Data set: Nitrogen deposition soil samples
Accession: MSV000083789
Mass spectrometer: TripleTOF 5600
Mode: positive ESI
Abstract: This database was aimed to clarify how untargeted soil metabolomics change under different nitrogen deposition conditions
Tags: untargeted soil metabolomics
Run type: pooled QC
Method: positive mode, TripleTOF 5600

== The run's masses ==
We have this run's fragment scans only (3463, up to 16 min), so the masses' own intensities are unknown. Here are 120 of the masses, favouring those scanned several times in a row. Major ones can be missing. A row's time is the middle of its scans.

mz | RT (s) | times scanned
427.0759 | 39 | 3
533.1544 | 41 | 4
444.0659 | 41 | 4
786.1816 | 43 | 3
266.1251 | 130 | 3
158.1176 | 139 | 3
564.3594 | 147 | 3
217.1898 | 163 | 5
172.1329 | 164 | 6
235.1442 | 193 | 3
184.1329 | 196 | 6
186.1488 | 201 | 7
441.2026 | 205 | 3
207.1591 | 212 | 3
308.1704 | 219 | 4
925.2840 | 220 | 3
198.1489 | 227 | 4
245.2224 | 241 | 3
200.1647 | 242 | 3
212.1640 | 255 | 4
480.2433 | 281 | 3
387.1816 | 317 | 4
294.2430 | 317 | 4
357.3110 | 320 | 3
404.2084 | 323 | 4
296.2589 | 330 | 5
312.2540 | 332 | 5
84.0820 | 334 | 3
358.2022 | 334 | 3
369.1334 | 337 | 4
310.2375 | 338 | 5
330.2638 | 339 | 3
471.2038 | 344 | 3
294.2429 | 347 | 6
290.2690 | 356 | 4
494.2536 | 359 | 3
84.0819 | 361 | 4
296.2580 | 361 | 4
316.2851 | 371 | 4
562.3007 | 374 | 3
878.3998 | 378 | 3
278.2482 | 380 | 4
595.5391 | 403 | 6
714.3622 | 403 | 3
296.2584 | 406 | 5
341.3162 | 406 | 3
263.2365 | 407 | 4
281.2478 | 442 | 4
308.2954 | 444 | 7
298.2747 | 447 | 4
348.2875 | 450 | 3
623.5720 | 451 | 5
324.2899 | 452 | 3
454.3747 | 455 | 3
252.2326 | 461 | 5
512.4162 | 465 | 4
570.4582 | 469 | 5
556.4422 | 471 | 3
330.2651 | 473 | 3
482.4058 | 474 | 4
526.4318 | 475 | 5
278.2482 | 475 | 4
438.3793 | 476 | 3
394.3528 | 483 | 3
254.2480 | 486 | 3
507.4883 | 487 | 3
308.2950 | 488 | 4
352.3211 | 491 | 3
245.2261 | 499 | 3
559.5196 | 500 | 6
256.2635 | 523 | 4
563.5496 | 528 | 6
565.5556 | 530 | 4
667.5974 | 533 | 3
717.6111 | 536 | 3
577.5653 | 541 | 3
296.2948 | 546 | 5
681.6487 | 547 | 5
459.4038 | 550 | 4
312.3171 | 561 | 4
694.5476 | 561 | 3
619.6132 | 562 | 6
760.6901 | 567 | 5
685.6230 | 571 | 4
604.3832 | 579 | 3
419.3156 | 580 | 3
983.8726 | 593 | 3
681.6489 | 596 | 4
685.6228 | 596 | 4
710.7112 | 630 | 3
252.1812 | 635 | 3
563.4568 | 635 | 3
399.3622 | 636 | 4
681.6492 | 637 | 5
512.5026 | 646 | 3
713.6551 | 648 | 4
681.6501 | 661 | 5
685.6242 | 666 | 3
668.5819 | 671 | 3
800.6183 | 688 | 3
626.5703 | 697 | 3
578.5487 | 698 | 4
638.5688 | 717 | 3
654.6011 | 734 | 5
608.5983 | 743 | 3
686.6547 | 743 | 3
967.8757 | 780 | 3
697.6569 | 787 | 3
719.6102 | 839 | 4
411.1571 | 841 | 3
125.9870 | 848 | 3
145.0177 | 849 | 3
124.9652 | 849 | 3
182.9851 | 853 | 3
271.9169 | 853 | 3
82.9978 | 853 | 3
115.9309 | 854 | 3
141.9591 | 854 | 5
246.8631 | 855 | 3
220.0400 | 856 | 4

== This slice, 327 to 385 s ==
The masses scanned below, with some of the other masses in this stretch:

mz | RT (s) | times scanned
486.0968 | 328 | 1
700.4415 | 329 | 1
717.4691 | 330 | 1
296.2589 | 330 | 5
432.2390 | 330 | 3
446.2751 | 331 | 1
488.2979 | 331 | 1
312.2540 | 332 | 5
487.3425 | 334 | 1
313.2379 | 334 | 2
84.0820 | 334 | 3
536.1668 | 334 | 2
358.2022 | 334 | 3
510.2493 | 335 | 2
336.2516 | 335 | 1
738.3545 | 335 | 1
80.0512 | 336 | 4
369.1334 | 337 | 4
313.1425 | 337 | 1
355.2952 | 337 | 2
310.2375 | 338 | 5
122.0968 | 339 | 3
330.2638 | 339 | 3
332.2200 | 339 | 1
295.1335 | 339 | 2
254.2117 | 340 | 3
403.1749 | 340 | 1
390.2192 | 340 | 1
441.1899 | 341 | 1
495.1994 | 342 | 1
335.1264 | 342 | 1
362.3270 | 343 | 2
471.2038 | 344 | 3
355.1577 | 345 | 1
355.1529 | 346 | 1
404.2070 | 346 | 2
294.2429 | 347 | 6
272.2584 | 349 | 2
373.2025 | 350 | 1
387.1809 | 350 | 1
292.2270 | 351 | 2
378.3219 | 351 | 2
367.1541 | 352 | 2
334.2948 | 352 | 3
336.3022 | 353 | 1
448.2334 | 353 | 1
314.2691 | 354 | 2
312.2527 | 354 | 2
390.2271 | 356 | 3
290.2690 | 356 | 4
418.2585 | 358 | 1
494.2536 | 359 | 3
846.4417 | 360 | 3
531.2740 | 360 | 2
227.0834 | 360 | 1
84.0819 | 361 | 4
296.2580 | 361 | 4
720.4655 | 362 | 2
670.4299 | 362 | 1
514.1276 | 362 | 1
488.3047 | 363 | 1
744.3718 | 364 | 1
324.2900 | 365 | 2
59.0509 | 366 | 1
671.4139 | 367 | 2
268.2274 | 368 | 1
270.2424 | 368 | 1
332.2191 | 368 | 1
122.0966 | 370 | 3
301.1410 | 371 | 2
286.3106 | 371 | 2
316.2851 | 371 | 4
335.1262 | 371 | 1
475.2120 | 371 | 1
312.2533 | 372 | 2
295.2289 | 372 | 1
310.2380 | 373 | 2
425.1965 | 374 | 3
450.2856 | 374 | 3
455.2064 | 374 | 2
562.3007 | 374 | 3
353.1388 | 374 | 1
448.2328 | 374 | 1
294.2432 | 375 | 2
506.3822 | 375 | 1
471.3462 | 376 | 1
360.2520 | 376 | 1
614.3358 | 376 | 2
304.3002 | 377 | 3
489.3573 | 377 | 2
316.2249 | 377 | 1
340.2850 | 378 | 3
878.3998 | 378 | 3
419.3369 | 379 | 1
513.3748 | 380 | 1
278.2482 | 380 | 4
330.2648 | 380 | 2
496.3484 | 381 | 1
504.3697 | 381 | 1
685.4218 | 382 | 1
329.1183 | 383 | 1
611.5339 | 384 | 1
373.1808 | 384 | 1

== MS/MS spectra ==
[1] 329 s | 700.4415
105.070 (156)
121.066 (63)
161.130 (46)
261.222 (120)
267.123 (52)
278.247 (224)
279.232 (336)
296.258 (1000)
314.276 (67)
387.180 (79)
Low-mass fragments fit 121.066 C8H9O+, 105.070 C8H9+.

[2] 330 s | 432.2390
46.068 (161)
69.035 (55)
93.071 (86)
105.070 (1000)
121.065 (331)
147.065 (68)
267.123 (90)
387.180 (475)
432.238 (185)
Best ion formula, uncertain: C24H34NO6+. Estimated probability 0.85.
Annotated peaks: 432.238 C24H34NO6+ precursor; 387.180 C22H27O6+ loss of C2H7N; 267.123 C14H19O5+ loss of C10H15NO; 147.065 C6H11O4+; 121.065 C8H9O+; 105.070 C8H9+; 93.071 C7H9+

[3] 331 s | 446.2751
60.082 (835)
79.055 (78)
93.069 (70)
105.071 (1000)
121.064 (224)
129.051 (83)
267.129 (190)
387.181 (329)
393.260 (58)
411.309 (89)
Low-mass fragments fit 105.071 C8H9+, 79.055 C6H7+, 60.082 C3H10N+.

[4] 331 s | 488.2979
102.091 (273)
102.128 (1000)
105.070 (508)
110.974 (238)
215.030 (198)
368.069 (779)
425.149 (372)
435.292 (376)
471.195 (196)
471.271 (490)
Mass differences fit NH3 to 471.271. Low-mass fragments fit 105.070 C8H9+, 102.128 C6H16N+.

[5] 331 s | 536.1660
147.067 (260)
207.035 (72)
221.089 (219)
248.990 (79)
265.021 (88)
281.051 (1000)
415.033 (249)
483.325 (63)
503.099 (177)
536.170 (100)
Likely siloxane background ion. Estimated probability 0.95.

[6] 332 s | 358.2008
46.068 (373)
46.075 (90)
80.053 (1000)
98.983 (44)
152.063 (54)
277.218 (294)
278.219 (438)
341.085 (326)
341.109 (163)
Best ion formula, uncertain: C21H28NO4+. A better scan would help confirm this. Some main peaks are unassigned, so the spectrum may be mixed.

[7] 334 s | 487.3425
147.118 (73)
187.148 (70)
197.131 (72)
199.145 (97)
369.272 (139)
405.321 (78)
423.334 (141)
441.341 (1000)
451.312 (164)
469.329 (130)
The ion is C30H47O5+. A better scan would help confirm this.

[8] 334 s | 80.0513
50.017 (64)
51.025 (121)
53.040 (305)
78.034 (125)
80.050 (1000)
The ion is C5H6N+.

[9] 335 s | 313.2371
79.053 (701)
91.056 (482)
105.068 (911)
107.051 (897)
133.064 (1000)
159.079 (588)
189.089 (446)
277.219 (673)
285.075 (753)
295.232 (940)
C18H33O4+; most likely C18H32O4 as [M+H]+. No structure assigned. Some main peaks are unassigned, so the spectrum may be mixed.

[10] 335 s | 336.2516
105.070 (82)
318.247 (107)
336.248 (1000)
The ion is C18H35NNaO3+. Another ion of the same compound would help confirm this.

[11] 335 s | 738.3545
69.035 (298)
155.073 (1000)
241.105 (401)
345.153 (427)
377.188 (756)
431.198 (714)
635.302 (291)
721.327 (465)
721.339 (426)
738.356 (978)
Mass differences fit NH3 to 721.327. Low-mass fragments fit 69.035 C4H5O+.

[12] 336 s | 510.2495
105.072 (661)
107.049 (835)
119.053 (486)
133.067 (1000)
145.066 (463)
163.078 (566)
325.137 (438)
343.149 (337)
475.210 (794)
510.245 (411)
The ion is C29H36NO7+. A better scan would help confirm this. Some main peaks are unassigned, so the spectrum may be mixed.

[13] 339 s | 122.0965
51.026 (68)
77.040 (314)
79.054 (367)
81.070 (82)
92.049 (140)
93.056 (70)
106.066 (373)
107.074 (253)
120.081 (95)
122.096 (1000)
C8H12N+; most likely C8H11N as [M+H]+. No structure assigned. Estimated probability 0.94.
Candidates for C8H11N [M+H]+, with the chance of each: 2,4,6-Trimethylpyridine, Cc1cc(C)nc(C)c1, p=0.34; 2,3,6-trimethylpyridine, Cc1ccc(C)c(C)n1, p=0.06; other, p=0.60
Annotated peaks: 122.096 C8H12N+ precursor; 106.066 C7H8N+ loss of CH4; 92.049 C6H6N+ loss of C2H6; 81.070 C6H9+ loss of C2H3N; 79.054 C6H7+ loss of C2H5N; 77.040 C6H5+ loss of C2H7N

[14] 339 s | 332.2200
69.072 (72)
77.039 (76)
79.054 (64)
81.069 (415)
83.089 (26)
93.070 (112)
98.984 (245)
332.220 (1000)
The ion is C18H31NNaO3+. Another ion of the same compound would help confirm this. Estimated probability 0.97.
Annotated peaks: 332.220 C18H31NNaO3+ precursor; 93.070 C7H9+; 79.054 C6H7+; 77.039 C6H5+

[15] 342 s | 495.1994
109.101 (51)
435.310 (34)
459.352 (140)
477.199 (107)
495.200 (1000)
The ion is C26H32NaO8+. Another ion of the same compound would help confirm this.

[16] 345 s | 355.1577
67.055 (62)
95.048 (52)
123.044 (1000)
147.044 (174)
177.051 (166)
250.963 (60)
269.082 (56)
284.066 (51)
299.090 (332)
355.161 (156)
C21H23O5+; most likely C21H22O5 as [M+H]+. No structure assigned. Estimated probability 0.90.
Candidates for C21H22O5 [M+H]+, with the chance of each: Dehydroglyasperin C, COc1c2c(cc(O)c1CC=C(C)C)OCC(c1ccc(O)cc1O)=C2, p=0.09; Edudiol, COc1c(CC=C(C)C)c(O)cc2c1C1Oc3cc(O)ccc3C1CO2, p=0.08; COc1c2c(cc3c1C1Oc4cc(O)ccc4C1CO3)OC(C)(C)CC2 (in silico), p=0.04; other, p=0.79
Annotated peaks: 299.090 C17H15O5+ loss of C4H8; 269.082 C16H13O4+ loss of C5H10O; 147.044 C9H7O2+; 123.044 C7H7O2+; 95.048 C6H7O+; 67.055 C5H7+

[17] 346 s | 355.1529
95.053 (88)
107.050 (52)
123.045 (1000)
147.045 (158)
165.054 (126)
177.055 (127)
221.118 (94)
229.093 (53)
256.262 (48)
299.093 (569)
C21H23O5+; most likely C21H22O5 as [M+H]+. No structure assigned. Estimated probability 0.90.
Candidates for C21H22O5 [M+H]+, with the chance of each: Dehydroglyasperin C, COc1c2c(cc(O)c1CC=C(C)C)OCC(c1ccc(O)cc1O)=C2, p=0.09; Edudiol, COc1c(CC=C(C)C)c(O)cc2c1C1Oc3cc(O)ccc3C1CO2, p=0.08; COc1c2c(cc3c1C1Oc4cc(O)ccc4C1CO3)OC(C)(C)CC2 (in silico), p=0.04; other, p=0.79
Annotated peaks: 299.093 C17H15O5+ loss of C4H8; 221.118 C13H17O3+ loss of C8H6O2; 177.055 C10H9O3+ loss of C11H14O2; 165.054 C9H9O3+ loss of C12H14O2; 147.045 C9H7O2+; 123.045 C7H7O2+; 107.050 C7H7O+

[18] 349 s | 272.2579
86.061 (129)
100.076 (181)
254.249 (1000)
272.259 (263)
The ion is C16H34NO2+. May be an in-source fragment. Estimated probability 1.00.
Annotated peaks: 272.259 C16H34NO2+ precursor; 254.249 C16H32NO+ loss of H2O; 100.076 C5H10NO+ loss of C11H24O; 86.061 C4H8NO+ loss of C12H26O

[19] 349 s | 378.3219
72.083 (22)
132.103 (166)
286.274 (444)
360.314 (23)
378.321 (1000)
The ion is C20H44NO5+. Estimated probability 0.97.
Candidates for C20H44NO5 [M]+, with the chance of each: CCCCCCCCCCCC[N+](CCO)(CC(O)CO)CC(O)CO (in silico), p=0.20; other, p=0.80
Annotated peaks: 378.321 C20H44NO5+ precursor; 360.314 C20H42NO4+ loss of H2O; 286.274 C17H36NO2+ loss of C3H8O3; 132.103 C6H14NO2+

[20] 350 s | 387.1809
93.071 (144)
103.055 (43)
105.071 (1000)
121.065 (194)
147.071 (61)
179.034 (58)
C22H27O6+; most likely C22H26O6 as [M+H]+. No structure assigned. Estimated probability 0.90.
Candidates for C22H26O6 [M+H]+, with the chance of each: Cc1ccc(C2OC3COC(c4ccc(C)cc4)OC3C(C(O)CO)O2)cc1, p=0.51; Cc1ccc(C2OCC(C3OC(c4ccc(C)cc4)OC3C(O)CO)O2)cc1, p=0.05; Cc1ccc(C2OCC(C(O)C(O)C3COC(c4ccc(C)cc4)O3)O2)cc1, p=0.04; other, p=0.40
Annotated peaks: 179.034 C9H7O4+; 121.065 C8H9O+; 105.071 C8H9+; 103.055 C8H7+; 93.071 C7H9+

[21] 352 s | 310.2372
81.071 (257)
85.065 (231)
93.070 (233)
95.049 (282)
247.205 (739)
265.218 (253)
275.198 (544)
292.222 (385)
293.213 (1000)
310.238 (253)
The ion is C18H32NO3+. Estimated probability 0.98.
Annotated peaks: 310.238 C18H32NO3+ precursor; 293.213 C18H29O3+ loss of NH3; 265.218 C17H29O2+ loss of CH3NO; 247.205 C17H27O+ loss of CH5NO2; 95.049 C6H7O+; 93.070 C7H9+; 85.065 C5H9O+; 81.071 C6H9+

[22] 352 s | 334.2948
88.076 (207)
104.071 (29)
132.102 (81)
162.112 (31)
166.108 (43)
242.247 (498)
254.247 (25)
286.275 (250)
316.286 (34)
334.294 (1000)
C18H40NO4+; most likely C18H39NO4 as [M+H]+. No structure assigned. Estimated probability 0.93.
Candidates for C18H39NO4 [M+H]+, with the chance of each: CCCCCCCCCCCC[N+]([O-])(CCO)CCOCCO (in silico), p=0.12; 3-[2,3-dihydroxypropyl(dodecyl)amino]propane-1,2-diol, CCCCCCCCCCCCN(CC(O)CO)CC(O)CO, p=0.11; other, p=0.77
Annotated peaks: 334.294 C18H40NO4+ precursor; 316.286 C18H38NO3+ loss of H2O; 286.275 C17H36NO2+ loss of CH4O2; 254.247 C16H32NO+; 242.247 C15H32NO+ loss of C3H8O3; 166.108 C6H16NO4+ loss of C12H24; 162.112 C7H16NO3+ loss of C11H24O; 132.102 C6H14NO2+; 104.071 C4H10NO2+; 88.076 C4H10NO+

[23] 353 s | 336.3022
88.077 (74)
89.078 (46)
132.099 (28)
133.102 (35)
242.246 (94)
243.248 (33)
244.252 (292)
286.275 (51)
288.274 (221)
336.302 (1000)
Best ion formula, uncertain: C18H40NO4+. What was isolated is the M+2 isotope of that ion.

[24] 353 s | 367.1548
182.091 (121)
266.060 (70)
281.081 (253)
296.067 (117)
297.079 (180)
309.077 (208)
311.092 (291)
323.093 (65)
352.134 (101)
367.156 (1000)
C22H23O5+; most likely C22H22O5 as [M+H]+. No structure assigned. Estimated probability 0.80.
Candidates for C22H22O5 [M+H]+, with the chance of each: COc1cc2c(=O)c(-c3ccc(O)cc3)coc2c(OC)c1CC=C(C)C, p=0.19; COc1ccc(-c2cc(=O)c3c4c(c(OC)cc3o2)CCC(C)(C)O4)cc1, p=0.07; COc1cc2occ(-c3ccc(O)cc3)c(=O)c2c(OC)c1CC=C(C)C, p=0.06; COc1ccc(-c2coc3c(CC=C(C)C)c(O)c(OC)cc3c2=O)cc1, p=0.04; other, p=0.64
Annotated peaks: 367.156 C22H23O5+ precursor; 323.093 C19H15O5+ loss of C3H8; 311.092 C18H15O5+ loss of C4H8; 309.077 C18H13O5+ loss of C4H10; 281.081 C17H13O4+ loss of C5H10O

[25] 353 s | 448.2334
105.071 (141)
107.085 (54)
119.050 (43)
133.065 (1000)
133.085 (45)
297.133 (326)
C24H34NO7+; most likely C24H30O7 as [M+NH4]+. No structure assigned. Estimated probability 0.88.
Annotated peaks: 297.133 C15H21O6+ loss of C9H13NO; 133.065 C9H9O+; 119.050 C8H7O+; 107.085 C8H11+; 105.071 C8H9+

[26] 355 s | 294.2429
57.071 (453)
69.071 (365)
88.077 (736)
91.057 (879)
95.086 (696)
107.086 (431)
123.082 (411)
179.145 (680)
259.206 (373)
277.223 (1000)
Best ion formula, uncertain: C18H32NO2+.

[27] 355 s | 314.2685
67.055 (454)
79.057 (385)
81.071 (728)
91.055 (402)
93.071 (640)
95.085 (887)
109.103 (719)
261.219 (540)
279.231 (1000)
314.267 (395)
The ion is C18H36NO3+. Estimated probability 1.00.
Annotated peaks: 314.267 C18H36NO3+ precursor; 279.231 C18H31O2+ loss of H2O + NH3; 109.103 C8H13+; 95.085 C7H11+; 93.071 C7H9+; 91.055 C7H7+; 81.071 C6H9+; 67.055 C5H7+

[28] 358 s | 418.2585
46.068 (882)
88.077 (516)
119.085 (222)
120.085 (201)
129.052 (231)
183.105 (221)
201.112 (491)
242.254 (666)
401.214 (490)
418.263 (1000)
Low-mass fragments fit 88.077 C4H10NO+.

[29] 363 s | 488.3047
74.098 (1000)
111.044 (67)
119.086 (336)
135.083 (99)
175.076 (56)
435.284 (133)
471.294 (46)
Low-mass fragments fit 119.086 C9H11+, 74.098 C4H12N+.

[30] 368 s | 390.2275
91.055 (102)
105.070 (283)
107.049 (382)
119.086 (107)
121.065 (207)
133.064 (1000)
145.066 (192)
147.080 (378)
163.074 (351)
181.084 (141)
The ion is C22H32NO5+. Estimated probability 0.99.
Annotated peaks: 163.074 C10H11O2+; 147.080 C10H11O+; 133.064 C9H9O+; 121.065 C8H9O+; 119.086 C9H11+; 107.049 C7H7O+; 105.070 C8H9+; 91.055 C7H7+

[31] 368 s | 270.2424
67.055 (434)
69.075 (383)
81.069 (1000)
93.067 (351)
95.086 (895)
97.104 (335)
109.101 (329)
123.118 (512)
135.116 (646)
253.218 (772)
The ion is C16H32NO2+. Estimated probability 0.99.
Annotated peaks: 253.218 C16H29O2+ loss of NH3; 135.116 C10H15+; 123.118 C9H15+ loss of C7H17NO2; 109.101 C8H13+ loss of C8H19NO2; 95.086 C7H11+ loss of C9H21NO2; 81.069 C6H9+ loss of C10H23NO2; 67.055 C5H7+

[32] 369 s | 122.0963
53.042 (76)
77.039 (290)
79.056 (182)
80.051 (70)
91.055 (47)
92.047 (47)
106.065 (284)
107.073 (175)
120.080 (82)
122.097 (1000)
C8H12N+; most likely C8H11N as [M+H]+. No structure assigned. Estimated probability 0.99.
Candidates for C8H11N [M+H]+, with the chance of each: 2,4,6-Trimethylpyridine, Cc1cc(C)nc(C)c1, p=0.28; 2,3,6-trimethylpyridine, Cc1ccc(C)c(C)n1, p=0.06; 2,3,5-Trimethylpyridine, Cc1cnc(C)c(C)c1, p=0.04; other, p=0.62
Annotated peaks: 122.097 C8H12N+ precursor; 106.065 C7H8N+ loss of CH4; 91.055 C7H7+ loss of CH5N; 79.056 C6H7+ loss of C2H5N; 77.039 C6H5+ loss of C2H7N

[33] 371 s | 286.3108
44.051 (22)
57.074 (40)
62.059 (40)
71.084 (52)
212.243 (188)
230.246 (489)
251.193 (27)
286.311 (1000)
C18H40NO+; most likely C18H39NO as [M+H]+. No structure assigned. Estimated probability 0.92.
Annotated peaks: 286.311 C18H40NO+ precursor; 230.246 C14H32NO+ loss of C4H8; 71.084 C5H11+; 62.059 C2H8NO+

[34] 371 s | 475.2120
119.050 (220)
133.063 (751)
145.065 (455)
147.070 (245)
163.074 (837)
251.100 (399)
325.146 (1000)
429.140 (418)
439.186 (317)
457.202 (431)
The ion is C29H31O6+. Another ion of the same compound would help confirm this. Estimated probability 0.97.
Annotated peaks: 457.202 C29H29O5+ loss of H2O; 325.146 C20H21O4+ loss of C9H10O2; 163.074 C10H11O2+; 145.065 C10H9O+; 119.050 C8H7O+

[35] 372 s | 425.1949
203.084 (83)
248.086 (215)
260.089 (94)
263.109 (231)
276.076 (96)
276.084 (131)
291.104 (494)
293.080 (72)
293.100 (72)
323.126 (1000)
C25H29O6+; most likely C25H28O6 as [M+H]+. No structure assigned. A better scan would help confirm this. Estimated probability 0.74.
Annotated peaks: 323.126 C20H19O4+ loss of C5H10O2; 293.100 C15H17O6+ loss of C10H12; 293.080 C18H13O4+ loss of C7H16O2; 263.109 C18H15O2+ loss of C7H14O4

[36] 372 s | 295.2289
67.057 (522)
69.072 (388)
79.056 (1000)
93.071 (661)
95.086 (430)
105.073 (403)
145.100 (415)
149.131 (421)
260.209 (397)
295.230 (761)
Best ion formula, uncertain: C18H31O3+. Some main peaks are unassigned, so the spectrum may be mixed.

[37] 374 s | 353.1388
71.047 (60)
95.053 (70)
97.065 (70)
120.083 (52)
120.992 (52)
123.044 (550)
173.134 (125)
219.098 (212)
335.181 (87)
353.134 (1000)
The ion is C19H22NaO5+. Another ion of the same compound would help confirm this. Estimated probability 0.92.
Annotated peaks: 353.134 C19H22NaO5+ precursor; 219.098 C11H16NaO3+ loss of C8H6O2; 173.134 C13H17+ loss of C6H5NaO5; 123.044 C7H7O2+; 97.065 C6H9O+

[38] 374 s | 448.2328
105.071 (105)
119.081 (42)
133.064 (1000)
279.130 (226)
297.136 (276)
The ion is C24H34NO7+. Estimated probability 0.99.
Annotated peaks: 297.136 C15H21O6+ loss of C9H13NO; 133.064 C9H9O+

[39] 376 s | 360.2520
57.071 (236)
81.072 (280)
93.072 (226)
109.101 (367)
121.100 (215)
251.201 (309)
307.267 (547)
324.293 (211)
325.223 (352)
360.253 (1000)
The ion is C20H35NNaO3+. Another ion of the same compound would help confirm this.

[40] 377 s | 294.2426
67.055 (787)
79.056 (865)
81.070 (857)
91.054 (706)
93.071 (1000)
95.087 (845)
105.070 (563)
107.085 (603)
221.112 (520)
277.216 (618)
The ion is C18H32NO2+. Estimated probability 0.97.
Annotated peaks: 277.216 C18H29O2+ loss of NH3; 107.085 C8H11+ loss of C10H21NO2; 105.070 C8H9+ loss of C10H23NO2; 95.087 C7H11+ loss of C11H21NO2; 93.071 C7H9+; 91.054 C7H7+; 81.070 C6H9+; 67.055 C5H7+

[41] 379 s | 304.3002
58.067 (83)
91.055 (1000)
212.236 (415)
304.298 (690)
Benzododecinium, CCCCCCCCCCCC[N+](C)(C)Cc1ccccc1 or a close isomer (C21H38N, [M]+). Estimated probability 0.96.
Candidates for C21H38N [M]+, with the chance of each: Benzododecinium, CCCCCCCCCCCC[N+](C)(C)Cc1ccccc1, p=0.48; other, p=0.52
Annotated peaks: 304.298 C21H38N+ precursor; 212.236 C14H30N+ loss of C7H8; 91.055 C7H7+

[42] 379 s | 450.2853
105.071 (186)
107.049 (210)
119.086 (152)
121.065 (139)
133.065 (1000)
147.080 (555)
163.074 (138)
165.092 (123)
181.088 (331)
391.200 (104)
The ion is C25H40NO6+. Estimated probability 0.99. Class: Benzene and substituted derivatives.
Annotated peaks: 165.092 C10H13O2+; 163.074 C10H11O2+; 147.080 C10H11O+; 133.065 C9H9O+; 121.065 C8H9O+; 119.086 C9H11+; 107.049 C7H7O+; 105.071 C8H9+

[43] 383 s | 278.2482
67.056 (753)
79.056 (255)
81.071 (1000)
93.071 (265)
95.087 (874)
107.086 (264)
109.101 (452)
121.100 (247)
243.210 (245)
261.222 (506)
The ion is C18H32NO+. Estimated probability 0.98.
Annotated peaks: 261.222 C18H29O+ loss of NH3; 243.210 C18H27+ loss of H2O + NH3; 121.100 C9H13+ loss of C9H19NO; 109.101 C8H13+ loss of C10H19NO; 107.086 C8H11+ loss of C10H21NO; 95.087 C7H11+ loss of C11H21NO; 93.071 C7H9+ loss of C11H23NO; 81.071 C6H9+ loss of C12H23NO; 67.056 C5H7+

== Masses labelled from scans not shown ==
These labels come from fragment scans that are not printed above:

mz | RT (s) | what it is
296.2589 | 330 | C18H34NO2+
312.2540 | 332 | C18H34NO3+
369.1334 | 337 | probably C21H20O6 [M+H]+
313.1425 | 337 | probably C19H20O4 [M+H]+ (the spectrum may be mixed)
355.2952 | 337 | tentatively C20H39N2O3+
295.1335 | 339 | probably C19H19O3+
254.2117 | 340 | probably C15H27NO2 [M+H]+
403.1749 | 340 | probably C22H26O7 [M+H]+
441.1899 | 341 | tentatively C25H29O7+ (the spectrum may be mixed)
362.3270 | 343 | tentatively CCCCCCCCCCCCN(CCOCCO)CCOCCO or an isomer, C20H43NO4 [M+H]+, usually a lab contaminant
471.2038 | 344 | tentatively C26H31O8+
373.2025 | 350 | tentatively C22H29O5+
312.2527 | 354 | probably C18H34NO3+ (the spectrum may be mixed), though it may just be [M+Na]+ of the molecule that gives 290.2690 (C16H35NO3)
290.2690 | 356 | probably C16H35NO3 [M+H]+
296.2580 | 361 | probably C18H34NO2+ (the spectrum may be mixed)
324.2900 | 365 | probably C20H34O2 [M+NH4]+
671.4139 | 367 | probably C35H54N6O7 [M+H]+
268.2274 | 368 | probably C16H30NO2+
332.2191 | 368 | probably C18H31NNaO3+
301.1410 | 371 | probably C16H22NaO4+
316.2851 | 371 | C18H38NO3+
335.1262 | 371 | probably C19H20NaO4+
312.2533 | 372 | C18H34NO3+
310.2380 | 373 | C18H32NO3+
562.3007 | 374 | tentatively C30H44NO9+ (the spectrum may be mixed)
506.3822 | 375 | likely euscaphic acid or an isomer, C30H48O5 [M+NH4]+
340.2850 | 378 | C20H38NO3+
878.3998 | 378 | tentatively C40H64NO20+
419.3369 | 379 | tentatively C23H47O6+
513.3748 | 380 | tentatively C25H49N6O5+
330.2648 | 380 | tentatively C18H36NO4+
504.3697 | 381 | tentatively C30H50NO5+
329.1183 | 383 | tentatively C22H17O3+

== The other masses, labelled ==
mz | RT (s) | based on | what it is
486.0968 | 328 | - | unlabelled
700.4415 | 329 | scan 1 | unlabelled
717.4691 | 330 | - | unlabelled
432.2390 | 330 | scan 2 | tentatively C24H34NO6+
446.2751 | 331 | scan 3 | unlabelled
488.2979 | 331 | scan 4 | unlabelled
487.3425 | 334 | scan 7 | probably C30H47O5+
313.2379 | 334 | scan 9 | probably C18H32O4 [M+H]+ (the spectrum may be mixed)
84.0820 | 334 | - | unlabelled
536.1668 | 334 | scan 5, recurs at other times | probably a siloxane background ion (perhaps background, or a peak's tail)
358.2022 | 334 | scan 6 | tentatively C21H28NO4+ (the spectrum may be mixed)
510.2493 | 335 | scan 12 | probably C29H36NO7+ (the spectrum may be mixed)
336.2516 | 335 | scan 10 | probably C18H35NNaO3+
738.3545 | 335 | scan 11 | unlabelled
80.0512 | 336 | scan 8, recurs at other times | probably C5H6N+ (perhaps background, or a peak's tail)
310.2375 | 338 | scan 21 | C18H32NO3+
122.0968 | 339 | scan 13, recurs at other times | probably C8H11N [M+H]+ (perhaps background, or a peak's tail)
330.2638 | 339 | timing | probably [M+NH4]+ of the molecule that gives 313.2379 (C18H32O4)
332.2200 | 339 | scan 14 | probably C18H31NNaO3+
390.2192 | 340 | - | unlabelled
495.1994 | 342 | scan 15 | probably C26H32NaO8+
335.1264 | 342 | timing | probably [M+Na]+ of the molecule that gives 313.1425 (C19H20O4)
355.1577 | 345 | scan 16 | probably C21H22O5 [M+H]+
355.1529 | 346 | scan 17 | probably C21H22O5 [M+H]+
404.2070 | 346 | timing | probably [M+NH4]+ of the molecule that gives 387.1809 (C22H26O6)
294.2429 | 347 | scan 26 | tentatively C18H32NO2+
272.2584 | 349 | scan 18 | C16H34NO2+
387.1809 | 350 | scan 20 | probably C22H26O6 [M+H]+
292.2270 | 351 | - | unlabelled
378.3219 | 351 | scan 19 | C20H44NO5+
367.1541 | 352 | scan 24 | probably C22H22O5 [M+H]+
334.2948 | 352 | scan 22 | probably C18H39NO4 [M+H]+
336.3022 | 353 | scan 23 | perhaps an isotope peak of C18H40NO4+
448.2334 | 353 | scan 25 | probably C24H30O7 [M+NH4]+
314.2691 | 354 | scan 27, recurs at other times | C18H36NO3+ (perhaps background, or a peak's tail)
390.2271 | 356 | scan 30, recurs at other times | C22H32NO5+ (perhaps background, or a peak's tail)
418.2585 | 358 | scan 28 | unlabelled
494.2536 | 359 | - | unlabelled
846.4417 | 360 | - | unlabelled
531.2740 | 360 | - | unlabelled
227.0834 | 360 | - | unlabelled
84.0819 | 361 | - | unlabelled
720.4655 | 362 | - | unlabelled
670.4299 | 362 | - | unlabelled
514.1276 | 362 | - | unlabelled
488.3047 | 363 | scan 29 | unlabelled
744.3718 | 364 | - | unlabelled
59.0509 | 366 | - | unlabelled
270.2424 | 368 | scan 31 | C16H32NO2+
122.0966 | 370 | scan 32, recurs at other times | probably C8H11N [M+H]+ (perhaps background, or a peak's tail)
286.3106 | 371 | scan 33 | probably C18H39NO [M+H]+
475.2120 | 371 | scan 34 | probably C29H31O6+
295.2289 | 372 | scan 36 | tentatively C18H31O3+ (the spectrum may be mixed)
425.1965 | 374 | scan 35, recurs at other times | probably C25H28O6 [M+H]+ (perhaps background, or a peak's tail)
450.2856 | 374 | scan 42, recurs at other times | C25H40NO6+ (perhaps background, or a peak's tail)
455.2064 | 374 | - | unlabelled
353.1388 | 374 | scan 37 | probably C19H22NaO5+
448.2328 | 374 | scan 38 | C24H34NO7+
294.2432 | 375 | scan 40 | C18H32NO2+
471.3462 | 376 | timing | probably [M+H-H2O]+ of the molecule that gives 506.3822 (likely euscaphic acid or an isomer)
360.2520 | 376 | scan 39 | probably C20H35NNaO3+
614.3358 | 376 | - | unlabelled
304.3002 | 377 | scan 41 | Benzododecinium or an isomer, C21H38N [M]+, usually a lab contaminant
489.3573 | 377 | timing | probably [M+H]+ of the molecule that gives 506.3822 (likely euscaphic acid or an isomer)
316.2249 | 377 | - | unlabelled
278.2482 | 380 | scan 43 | C18H32NO+
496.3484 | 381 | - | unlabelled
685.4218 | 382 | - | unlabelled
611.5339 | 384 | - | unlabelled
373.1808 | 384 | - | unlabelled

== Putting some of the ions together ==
- At 334 s, 2 masses probably come from one molecule, C18H32O4: 313.2379 [M+H]+ and 330.2638 [M+NH4]+.
- At 337 s, 2 masses probably come from one molecule, C19H20O4: 313.1425 [M+H]+ and 335.1264 [M+Na]+.
- At 350 s, 2 masses probably come from one molecule, C22H26O6: 387.1809 [M+H]+ and 404.2070 [M+NH4]+.
- At 375 s, 3 masses probably come from one molecule, likely euscaphic acid or an isomer (C30H48O5): 506.3822 [M+NH4]+, 489.3573 [M+H]+ and 471.3462 [M+H-H2O]+.